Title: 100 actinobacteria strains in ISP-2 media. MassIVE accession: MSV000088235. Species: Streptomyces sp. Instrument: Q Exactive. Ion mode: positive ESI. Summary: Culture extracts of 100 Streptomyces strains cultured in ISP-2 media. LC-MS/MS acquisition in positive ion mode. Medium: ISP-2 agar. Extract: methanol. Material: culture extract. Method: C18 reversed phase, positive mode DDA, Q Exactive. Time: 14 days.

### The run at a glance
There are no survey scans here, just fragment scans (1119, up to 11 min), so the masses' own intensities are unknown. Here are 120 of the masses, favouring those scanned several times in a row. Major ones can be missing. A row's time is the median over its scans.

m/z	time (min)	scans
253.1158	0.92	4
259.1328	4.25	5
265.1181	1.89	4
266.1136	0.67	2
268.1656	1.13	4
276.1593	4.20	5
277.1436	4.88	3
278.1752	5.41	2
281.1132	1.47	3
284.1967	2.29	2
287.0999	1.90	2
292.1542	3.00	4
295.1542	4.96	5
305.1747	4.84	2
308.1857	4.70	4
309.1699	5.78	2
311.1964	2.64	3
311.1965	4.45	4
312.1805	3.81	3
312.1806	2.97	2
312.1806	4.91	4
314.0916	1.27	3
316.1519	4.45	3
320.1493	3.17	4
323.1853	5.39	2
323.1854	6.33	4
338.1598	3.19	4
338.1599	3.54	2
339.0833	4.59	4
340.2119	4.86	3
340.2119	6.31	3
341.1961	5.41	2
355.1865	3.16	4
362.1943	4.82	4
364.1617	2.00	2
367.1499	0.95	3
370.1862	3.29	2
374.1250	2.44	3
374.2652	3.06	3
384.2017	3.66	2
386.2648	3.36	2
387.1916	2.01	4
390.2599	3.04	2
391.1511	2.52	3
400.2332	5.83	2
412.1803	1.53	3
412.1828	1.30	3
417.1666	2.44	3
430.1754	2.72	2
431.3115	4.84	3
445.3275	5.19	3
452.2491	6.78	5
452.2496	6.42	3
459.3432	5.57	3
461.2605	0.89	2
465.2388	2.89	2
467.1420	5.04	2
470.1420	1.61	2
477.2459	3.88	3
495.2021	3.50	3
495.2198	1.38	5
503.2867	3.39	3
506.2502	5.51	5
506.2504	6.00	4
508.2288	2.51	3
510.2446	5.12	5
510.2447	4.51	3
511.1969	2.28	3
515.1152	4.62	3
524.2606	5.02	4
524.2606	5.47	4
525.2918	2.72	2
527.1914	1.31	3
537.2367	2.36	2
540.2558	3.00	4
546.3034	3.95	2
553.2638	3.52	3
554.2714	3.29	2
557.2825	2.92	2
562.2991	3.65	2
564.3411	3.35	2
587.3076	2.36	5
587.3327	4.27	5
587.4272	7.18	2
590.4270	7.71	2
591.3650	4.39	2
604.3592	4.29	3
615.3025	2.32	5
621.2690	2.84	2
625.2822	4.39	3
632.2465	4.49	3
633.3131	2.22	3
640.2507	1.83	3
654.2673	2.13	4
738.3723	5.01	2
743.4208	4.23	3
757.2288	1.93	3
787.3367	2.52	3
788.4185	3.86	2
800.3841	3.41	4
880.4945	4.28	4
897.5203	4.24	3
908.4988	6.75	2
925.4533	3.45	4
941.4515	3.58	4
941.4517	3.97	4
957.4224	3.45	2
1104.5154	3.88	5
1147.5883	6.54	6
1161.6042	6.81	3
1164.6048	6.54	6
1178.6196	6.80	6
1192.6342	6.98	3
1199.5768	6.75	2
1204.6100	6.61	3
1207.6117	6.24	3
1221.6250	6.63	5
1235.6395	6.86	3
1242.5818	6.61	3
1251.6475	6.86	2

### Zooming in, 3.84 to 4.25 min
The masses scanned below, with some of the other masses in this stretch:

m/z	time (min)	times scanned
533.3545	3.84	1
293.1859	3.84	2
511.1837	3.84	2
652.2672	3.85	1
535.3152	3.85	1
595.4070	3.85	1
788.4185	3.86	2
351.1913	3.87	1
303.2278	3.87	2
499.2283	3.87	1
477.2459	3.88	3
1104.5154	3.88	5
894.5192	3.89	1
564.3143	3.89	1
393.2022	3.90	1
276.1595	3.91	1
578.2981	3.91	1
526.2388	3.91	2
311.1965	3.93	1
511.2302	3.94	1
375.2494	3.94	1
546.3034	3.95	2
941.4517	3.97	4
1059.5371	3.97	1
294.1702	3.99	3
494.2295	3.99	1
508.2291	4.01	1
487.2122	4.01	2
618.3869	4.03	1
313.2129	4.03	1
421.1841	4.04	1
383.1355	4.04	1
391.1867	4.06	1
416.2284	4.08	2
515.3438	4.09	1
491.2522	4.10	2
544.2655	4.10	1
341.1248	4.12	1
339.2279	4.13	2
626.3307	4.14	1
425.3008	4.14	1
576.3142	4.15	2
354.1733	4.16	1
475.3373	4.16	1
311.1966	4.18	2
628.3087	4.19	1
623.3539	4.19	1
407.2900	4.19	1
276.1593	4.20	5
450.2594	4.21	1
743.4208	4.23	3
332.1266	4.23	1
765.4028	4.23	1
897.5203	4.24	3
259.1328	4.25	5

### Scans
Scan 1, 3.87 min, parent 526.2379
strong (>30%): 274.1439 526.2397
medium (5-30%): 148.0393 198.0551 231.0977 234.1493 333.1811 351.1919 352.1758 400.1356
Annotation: Candidate ion formulas, none certain: C24H36N3O10+ 0.28.

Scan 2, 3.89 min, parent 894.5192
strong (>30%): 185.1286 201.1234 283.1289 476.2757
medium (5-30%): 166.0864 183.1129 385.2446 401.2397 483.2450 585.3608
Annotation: No confident match or formula.

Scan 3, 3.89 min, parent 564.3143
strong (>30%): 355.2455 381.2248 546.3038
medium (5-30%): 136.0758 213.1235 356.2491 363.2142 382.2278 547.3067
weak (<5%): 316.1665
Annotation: Mass differences fit H2O to 546.3038. Low-mass fragments fit 136.0758 C8H10NO+.

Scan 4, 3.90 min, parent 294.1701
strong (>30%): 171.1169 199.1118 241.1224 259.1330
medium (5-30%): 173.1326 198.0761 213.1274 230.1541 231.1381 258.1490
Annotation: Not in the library, but it fragments like Cycloheximide (CC1CC(C)C(=O)C(C(O)CC2CC(=O)NC(=O)C2)C1) offset by +12.0000 = +C. So [M+H]+ of C16H23NO4. The formula is firmer than the structure.
Peaks:
171.1169 C13H15+
173.1326 C13H17+
199.1118 C14H15O+
213.1274 C15H17O+
230.1541 C15H20NO+
231.1381 C15H19O2+
241.1224 C16H17O2+
258.1490 C16H20NO2+
259.1330 C16H19O3+

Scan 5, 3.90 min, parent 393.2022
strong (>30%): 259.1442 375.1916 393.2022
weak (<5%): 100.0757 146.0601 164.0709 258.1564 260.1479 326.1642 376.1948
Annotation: C20H29N2O6+; most likely C20H28N2O6 as [M+H]+. No structure assigned. Estimated probability 0.97. Class: Diazanaphthalenes.
Peaks:
146.0601 C9H8NO+
259.1442 C15H19N2O2+
375.1916 C20H27N2O5+
393.2022 C20H29N2O6+ precursor
Structure candidates for C20H28N2O6 [M+H]+, most likely first:
Hunanamycin A, Cc1cc2c3c(c1C)C(C)(C)CCn3c(=O)c(=O)n2CC(O)C(O)C(O)CO, p=0.49
Cc1cc2nc(OCC(O)C(O)C(O)CO)c(=O)n3c2c(c1C)C(C)(C)CC3, p=0.17
something else, p=0.34

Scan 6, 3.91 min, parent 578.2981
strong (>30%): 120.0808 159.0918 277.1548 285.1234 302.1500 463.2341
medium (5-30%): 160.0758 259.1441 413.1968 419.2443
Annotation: Tentative composition C31H40N5O6+. Estimated probability 0.63.
Peaks:
120.0808 C8H10N+
159.0918 C10H11N2+
160.0758 C10H10NO+
259.1441 C15H19N2O2+
277.1548 C15H21N2O3+
285.1234 C16H17N2O3+
302.1500 C16H20N3O3+
463.2341 C26H31N4O4+

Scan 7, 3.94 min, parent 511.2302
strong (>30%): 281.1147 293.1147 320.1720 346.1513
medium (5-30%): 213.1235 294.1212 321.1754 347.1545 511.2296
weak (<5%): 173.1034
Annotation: Not annotated.

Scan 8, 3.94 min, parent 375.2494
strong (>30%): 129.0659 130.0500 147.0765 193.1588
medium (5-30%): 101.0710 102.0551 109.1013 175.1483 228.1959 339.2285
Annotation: C18H35N2O6+; most likely C18H34N2O6 as [M+H]+. No structure assigned. Estimated probability 1.00. Class: Carboxylic acids and derivatives.
Peaks:
101.0710 C4H9N2O+
102.0551 C4H8NO2+
109.1013 C8H13+
129.0659 C5H9N2O2+
130.0500 C5H8NO3+
147.0765 C5H11N2O3+
175.1483 C13H19+
193.1588 C13H21O+
228.1959 C13H26NO2+
339.2285 C18H31N2O4+

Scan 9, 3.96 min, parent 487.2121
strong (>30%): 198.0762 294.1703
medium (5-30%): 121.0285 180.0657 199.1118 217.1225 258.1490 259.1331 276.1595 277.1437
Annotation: Candidate ion formulas, none certain: C22H35N2O8S+ 0.08.

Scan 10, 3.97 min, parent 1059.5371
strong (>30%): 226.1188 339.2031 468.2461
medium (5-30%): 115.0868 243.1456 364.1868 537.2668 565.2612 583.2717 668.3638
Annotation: [2M+Na]+ of C26H38N4O7; best candidate, uncertain: O=C(CCC(=O)N(O)CCCCCN1C(=O)CCC1=O)NCCCCCN(O)C(=O)Cc1ccccc1. This ion alone may not settle the call. Estimated probability 0.60.
Peaks:
115.0868 C5H11N2O+
226.1188 C10H16N3O3+

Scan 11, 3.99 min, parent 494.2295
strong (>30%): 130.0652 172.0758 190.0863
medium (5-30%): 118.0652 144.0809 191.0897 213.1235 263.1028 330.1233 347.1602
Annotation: Tentative composition C27H32N3O6+. Estimated probability 0.78.
Peaks:
118.0652 C8H8N+
130.0652 C9H8N+
144.0809 C10H10N+
172.0758 C11H10NO+
190.0863 C11H12NO2+
213.1235 C10H17N2O3+
263.1028 C13H15N2O4+
330.1233 C20H16N3O2+
347.1602 C18H23N2O5+

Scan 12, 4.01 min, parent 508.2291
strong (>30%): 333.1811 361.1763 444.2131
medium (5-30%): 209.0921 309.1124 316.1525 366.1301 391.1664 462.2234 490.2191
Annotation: C24H34N3O9+; most likely C24H33N3O9 as [M+H]+. No structure assigned. Estimated probability 0.84.
Peaks:
209.0921 C10H13N2O3+
316.1525 C15H24O7+•
333.1811 C18H25N2O4+
361.1763 C19H25N2O5+
366.1301 C16H20N3O7+
391.1664 C23H23N2O4+
444.2131 C23H30N3O6+
462.2234 C23H32N3O7+
490.2191 C24H32N3O8+

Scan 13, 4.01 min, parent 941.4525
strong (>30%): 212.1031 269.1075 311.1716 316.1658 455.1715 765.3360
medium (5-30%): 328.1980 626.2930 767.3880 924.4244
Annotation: Mass differences fit NH3 to 924.4244.

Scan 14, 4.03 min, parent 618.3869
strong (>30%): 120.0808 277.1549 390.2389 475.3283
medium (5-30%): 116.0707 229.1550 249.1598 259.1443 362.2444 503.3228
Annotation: C32H52N5O7+; most likely C32H51N5O7 as [M+H]+. No structure assigned. Estimated probability 0.99.
Peaks:
116.0707 C5H10NO2+
120.0808 C8H10N+
229.1550 C11H21N2O3+
249.1598 C14H21N2O2+
259.1443 C15H19N2O2+
277.1549 C15H21N2O3+
362.2444 C20H32N3O3+
390.2389 C21H32N3O4+
475.3283 C26H43N4O4+
503.3228 C27H43N4O5+

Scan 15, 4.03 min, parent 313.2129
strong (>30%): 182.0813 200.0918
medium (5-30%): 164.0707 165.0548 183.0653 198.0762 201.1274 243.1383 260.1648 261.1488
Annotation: Tentative composition C16H29N2O4+. Estimated probability 0.51.
Peaks:
164.0707 C9H10NO2+
165.0548 C9H9O3+
182.0813 C9H12NO3+
183.0653 C9H11O4+
198.0762 C9H12NO4+
200.0918 C9H14NO4+
201.1274 C14H17O+
260.1648 C16H22NO2+

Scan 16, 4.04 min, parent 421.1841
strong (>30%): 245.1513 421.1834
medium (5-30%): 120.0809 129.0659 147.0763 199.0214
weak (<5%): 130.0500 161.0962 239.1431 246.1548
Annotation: Mass differences fit C6H8O6 to 245.1513. Low-mass fragments fit 147.0763 C5H11N2O3+, 130.0500 C5H8NO3+, 129.0659 C5H9N2O2+, 120.0809 C8H10N+.

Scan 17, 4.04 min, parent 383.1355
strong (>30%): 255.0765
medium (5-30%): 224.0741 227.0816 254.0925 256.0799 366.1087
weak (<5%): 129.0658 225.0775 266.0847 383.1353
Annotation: C19H19N4O5+; most likely C19H18N4O5 as [M+H]+. No structure assigned. Estimated probability 0.99.
Peaks:
227.0816 C13H11N2O2+
254.0925 C14H12N3O2+
255.0765 C14H11N2O3+
366.1087 C19H16N3O5+
383.1353 C19H19N4O5+ precursor
Structure candidates for C19H18N4O5 [M+H]+, most likely first:
CC(=O)c1nc(C(=O)NC(CCC(N)=O)C(=O)O)cc2c1[nH]c1ccccc12 (in silico), p=0.17
something else, p=0.83

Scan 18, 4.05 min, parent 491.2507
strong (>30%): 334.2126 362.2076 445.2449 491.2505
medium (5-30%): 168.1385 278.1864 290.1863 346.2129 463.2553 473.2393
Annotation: Candidate ion formulas, none certain: C24H35N4O7+ 0.68. Top candidate: [M+H]+ of C24H34N4O7. Assuming C24H35N4O7+: assigned ions: 473.2393 C24H33N4O6+, 463.2553 C23H35N4O6+, 445.2449 C23H33N4O5+, 362.2076 C19H28N3O4+, 346.2129 C19H28N3O3+, 334.2126 C18H28N3O3+, 290.1863 C16H24N3O2+, 278.1864 C15H24N3O2+, 168.1385 C10H18NO+. Mass differences fit H2O to 473.2393, CO to 463.2553, CH2O2 to 445.2449, C5H7NO3 to 362.2076.

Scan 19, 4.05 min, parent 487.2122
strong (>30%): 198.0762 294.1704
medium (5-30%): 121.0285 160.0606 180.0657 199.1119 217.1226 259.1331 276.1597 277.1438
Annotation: Unassigned.

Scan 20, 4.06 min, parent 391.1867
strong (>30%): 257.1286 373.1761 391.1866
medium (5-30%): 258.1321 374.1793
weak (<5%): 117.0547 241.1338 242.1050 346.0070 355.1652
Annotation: C20H27N2O6+; most likely C20H26N2O6 as [M+H]+. No structure assigned. Estimated probability 0.75.
Peaks:
257.1286 C15H17N2O2+
373.1761 C20H25N2O5+
391.1866 C20H27N2O6+ precursor

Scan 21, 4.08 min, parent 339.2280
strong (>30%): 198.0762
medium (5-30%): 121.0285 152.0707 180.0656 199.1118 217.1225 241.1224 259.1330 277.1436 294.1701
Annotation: Mass differences fit C2H7N to 294.1701. Low-mass fragments fit 152.0707 C8H10NO2+.

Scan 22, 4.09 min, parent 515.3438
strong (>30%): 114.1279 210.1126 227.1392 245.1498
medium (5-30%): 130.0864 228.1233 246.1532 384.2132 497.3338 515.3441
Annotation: C25H47N4O7+; most likely C25H46N4O7 as [M+H]+. No structure assigned. Estimated probability 0.84.
Peaks:
114.1279 C7H16N+
130.0864 C6H12NO2+
210.1126 C11H16NO3+
227.1392 C11H19N2O3+
228.1233 C11H18NO4+
245.1498 C11H21N2O4+
384.2132 C18H30N3O6+
497.3338 C25H45N4O6+
515.3441 C25H47N4O7+ precursor

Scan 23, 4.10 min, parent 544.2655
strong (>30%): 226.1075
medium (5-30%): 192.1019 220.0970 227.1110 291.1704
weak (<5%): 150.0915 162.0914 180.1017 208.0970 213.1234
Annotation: Candidate ion formulas, none certain: C28H38N3O8+ 0.11.

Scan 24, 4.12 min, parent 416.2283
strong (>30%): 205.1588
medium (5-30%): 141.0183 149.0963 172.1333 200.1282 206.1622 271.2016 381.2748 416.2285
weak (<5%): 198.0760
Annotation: The ion is C20H34NO8+. Estimated probability 0.97.
Peaks:
141.0183 C6H5O4+
149.0963 C10H13O+
172.1333 C9H18NO2+
200.1282 C10H18NO3+
205.1588 C14H21O+
416.2285 C20H34NO8+ precursor

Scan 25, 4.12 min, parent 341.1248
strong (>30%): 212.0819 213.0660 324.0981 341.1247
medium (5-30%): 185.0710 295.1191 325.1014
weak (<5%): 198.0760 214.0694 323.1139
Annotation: C17H17N4O4+; most likely C17H16N4O4 as [M+H]+. No structure assigned. Estimated probability 1.00.
Peaks:
185.0710 C11H9N2O+
212.0819 C12H10N3O+
213.0660 C12H9N2O2+
295.1191 C16H15N4O2+
324.0981 C17H14N3O4+
341.1247 C17H17N4O4+ precursor
Structure candidates for C17H16N4O4 [M+H]+, most likely first:
NC(=O)CCC(NC(=O)c1cc2c(cn1)[nH]c1ccccc12)C(=O)O, p=0.11
NC(=O)CCC(NC(=O)c1nccc2c1[nH]c1ccccc12)C(=O)O (in silico), p=0.09
something else, p=0.80

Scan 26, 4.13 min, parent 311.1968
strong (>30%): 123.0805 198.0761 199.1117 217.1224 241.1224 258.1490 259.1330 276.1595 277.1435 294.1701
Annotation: C16H27N2O4+; most likely C16H23NO4 as [M+NH4]+. No structure assigned. Estimated probability 0.99.
Peaks:
123.0805 C8H11O+
198.0761 C9H12NO4+
199.1117 C14H15O+
217.1224 C14H17O2+
258.1490 C16H20NO2+
276.1595 C16H22NO3+
294.1701 C16H24NO4+
Structure candidates for C16H23NO4 [M+NH4]+, most likely first:
Streptimidone, C=CC(C)=CC(C)C(=O)CC(O)CC1CC(=O)NC(=O)C1, p=0.10
C=CC(C)=CC(C)C(=O)C=CCC(CC(N)=O)CC(=O)O, p=0.04
something else, p=0.86

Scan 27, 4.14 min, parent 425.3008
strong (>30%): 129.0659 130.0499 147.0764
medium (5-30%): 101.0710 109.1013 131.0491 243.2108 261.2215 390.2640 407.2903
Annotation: C23H41N2O5+; most likely C23H40N2O5 as [M+H]+. No structure assigned. Estimated probability 0.87. Class: Carboxylic acids and derivatives.
Peaks:
101.0710 C4H9N2O+
109.1013 C8H13+
129.0659 C5H9N2O2+
130.0499 C5H8NO3+
131.0491 C9H7O+
147.0764 C5H11N2O3+
243.2108 C18H27+
261.2215 C18H29O+
390.2640 C23H36NO4+
407.2903 C23H39N2O4+

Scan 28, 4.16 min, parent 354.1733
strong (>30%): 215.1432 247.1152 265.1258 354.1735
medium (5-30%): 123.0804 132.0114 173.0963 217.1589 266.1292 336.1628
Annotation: The ion is C18H28NO4S+. Estimated probability 0.99.
Peaks:
123.0804 C8H11O+
132.0114 C4H6NO2S+
173.0963 C12H13O+
215.1432 C15H19O+
217.1589 C15H21O+
247.1152 C15H19OS+
265.1258 C15H21O2S+
336.1628 C18H26NO3S+
354.1735 C18H28NO4S+ precursor

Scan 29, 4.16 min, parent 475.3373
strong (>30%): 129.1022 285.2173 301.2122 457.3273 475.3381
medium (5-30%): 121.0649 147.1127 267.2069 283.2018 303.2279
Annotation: Tentative composition C24H47N2O7+. Estimated probability 0.56.
Peaks:
121.0649 C8H9O+
129.1022 C6H13N2O+
147.1127 C6H15N2O2+
267.2069 C15H27N2O2+
283.2018 C15H27N2O3+
285.2173 C15H29N2O3+
301.2122 C15H29N2O4+
303.2279 C15H31N2O4+
457.3273 C24H45N2O6+
475.3381 C24H47N2O7+ precursor

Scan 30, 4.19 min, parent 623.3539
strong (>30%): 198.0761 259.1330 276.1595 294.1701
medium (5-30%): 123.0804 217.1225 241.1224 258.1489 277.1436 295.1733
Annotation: Tentative composition C32H51N2O10+. Estimated probability 0.56.
Peaks:
123.0804 C8H11O+
198.0761 C9H12NO4+
217.1225 C14H17O2+
241.1224 C16H17O2+
258.1489 C16H20NO2+
259.1330 C16H19O3+
276.1595 C16H22NO3+
277.1436 C16H21O4+
294.1701 C16H24NO4+

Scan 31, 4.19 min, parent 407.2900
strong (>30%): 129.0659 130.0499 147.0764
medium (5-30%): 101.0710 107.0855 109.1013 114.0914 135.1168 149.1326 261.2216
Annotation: Elutes with scan 27, and together they fit one molecule, C23H40N2O5, as [M+H]+ there and [M+H-H2O]+ here. From this scan alone: Tentative: FA 18:3 amide of glutamine (C23H38N2O4, [M+H]+).
Peaks:
101.0710 C4H9N2O+
107.0855 C8H11+
109.1013 C8H13+
129.0659 C5H9N2O2+
130.0499 C5H8NO3+
135.1168 C10H15+
147.0764 C5H11N2O3+
149.1326 C11H17+
261.2216 C18H29O+

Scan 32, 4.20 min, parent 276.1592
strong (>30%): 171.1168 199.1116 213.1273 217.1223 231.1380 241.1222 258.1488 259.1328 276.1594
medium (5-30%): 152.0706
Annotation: Comes out with scan 26, and the two masses fit one molecule, C16H23NO4, as [M+NH4]+ there and [M+H-H2O]+ here. The ion is then C16H22NO3+.
Peaks:
152.0706 C8H10NO2+
171.1168 C13H15+
199.1116 C14H15O+
213.1273 C15H17O+
217.1223 C14H17O2+
231.1380 C15H19O2+
241.1222 C16H17O2+
258.1488 C16H20NO2+
259.1328 C16H19O3+
276.1594 C16H22NO3+ precursor

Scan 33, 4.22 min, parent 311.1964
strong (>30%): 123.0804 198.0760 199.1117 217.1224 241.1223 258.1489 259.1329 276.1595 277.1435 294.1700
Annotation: C16H27N2O4+; most likely C16H23NO4 as [M+NH4]+. No structure assigned. Estimated probability 0.99.
Peaks:
123.0804 C8H11O+
198.0760 C9H12NO4+
199.1117 C14H15O+
217.1224 C14H17O2+
258.1489 C16H20NO2+
276.1595 C16H22NO3+
294.1700 C16H24NO4+
Structure candidates for C16H23NO4 [M+NH4]+, most likely first:
Streptimidone, C=CC(C)=CC(C)C(=O)CC(O)CC1CC(=O)NC(=O)C1, p=0.10
C=CC(C)=CC(C)C(=O)C=CCC(CC(N)=O)CC(=O)O, p=0.04
something else, p=0.86

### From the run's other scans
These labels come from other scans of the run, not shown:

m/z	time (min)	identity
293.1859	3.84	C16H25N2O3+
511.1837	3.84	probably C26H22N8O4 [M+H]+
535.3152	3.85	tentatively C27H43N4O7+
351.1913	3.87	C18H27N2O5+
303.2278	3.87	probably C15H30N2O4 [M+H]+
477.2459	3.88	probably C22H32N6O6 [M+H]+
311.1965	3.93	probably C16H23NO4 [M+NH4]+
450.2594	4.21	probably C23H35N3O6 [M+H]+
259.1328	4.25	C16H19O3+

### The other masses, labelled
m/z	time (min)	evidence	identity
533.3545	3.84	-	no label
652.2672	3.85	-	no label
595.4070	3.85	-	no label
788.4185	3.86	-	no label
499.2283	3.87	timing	probably [M+Na]+ of the molecule that gives 477.2459 (C22H32N6O6)
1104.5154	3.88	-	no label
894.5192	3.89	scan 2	no label
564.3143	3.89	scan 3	no label
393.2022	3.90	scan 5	probably C20H28N2O6 [M+H]+
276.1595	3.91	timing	probably [M+H-H2O]+ of the molecule that gives 311.1965 (C16H23NO4)
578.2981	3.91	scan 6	tentatively C31H40N5O6+
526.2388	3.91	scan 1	no label
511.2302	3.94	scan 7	no label
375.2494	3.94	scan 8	probably C18H34N2O6 [M+H]+
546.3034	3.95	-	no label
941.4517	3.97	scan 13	no label
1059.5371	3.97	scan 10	tentatively O=C(CCC(=O)N(O)CCCCCN1C(=O)CCC1=O)NCCCCCN(O)C(=O)Cc1ccccc1, C26H38N4O7 [2M+Na]+
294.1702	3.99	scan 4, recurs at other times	probably C16H23NO4 [M+H]+ (perhaps background, or a peak's tail)
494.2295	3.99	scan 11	tentatively C27H32N3O6+
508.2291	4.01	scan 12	probably C24H33N3O9 [M+H]+
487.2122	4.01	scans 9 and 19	no label
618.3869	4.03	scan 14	probably C32H51N5O7 [M+H]+
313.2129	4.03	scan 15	tentatively C16H29N2O4+
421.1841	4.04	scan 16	no label
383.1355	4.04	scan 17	probably C19H18N4O5 [M+H]+
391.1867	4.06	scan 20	probably C20H26N2O6 [M+H]+
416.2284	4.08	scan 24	C20H34NO8+
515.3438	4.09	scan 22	probably C25H46N4O7 [M+H]+
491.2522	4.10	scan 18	no label
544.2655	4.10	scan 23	no label
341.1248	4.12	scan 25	probably C17H16N4O4 [M+H]+
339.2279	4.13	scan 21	no label
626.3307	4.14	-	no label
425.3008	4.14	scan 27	probably C23H40N2O5 [M+H]+
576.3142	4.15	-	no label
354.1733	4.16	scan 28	C18H28NO4S+
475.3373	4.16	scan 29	tentatively C24H47N2O7+
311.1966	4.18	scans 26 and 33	probably C16H23NO4 [M+NH4]+
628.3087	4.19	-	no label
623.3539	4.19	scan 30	tentatively C32H51N2O10+
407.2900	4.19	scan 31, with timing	tentatively FA 18:3 amide of glutamine or an isomer, C23H38N2O4 [M+H]+, though it may just be [M+H-H2O]+ of the molecule that gives 425.3008 (C23H40N2O5)
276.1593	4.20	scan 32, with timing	probably [M+H-H2O]+ of the molecule that gives 311.1966 (C16H23NO4)
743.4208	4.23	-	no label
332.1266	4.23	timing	probably [M+K]+ of the molecule that gives 311.1966 (C16H23NO4)
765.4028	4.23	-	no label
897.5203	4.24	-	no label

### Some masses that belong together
- At 3.88 min, 2 masses probably come from one molecule, C22H32N6O6: 477.2459 [M+H]+ and 499.2283 [M+Na]+.
- At 3.93 min, 2 masses probably come from one molecule, C16H23NO4: 311.1965 [M+NH4]+ and 276.1595 [M+H-H2O]+.
- At 4.18 min, 3 masses probably come from one molecule, C16H23NO4: 311.1966 [M+NH4]+, 332.1266 [M+K]+ and 276.1593 [M+H-H2O]+.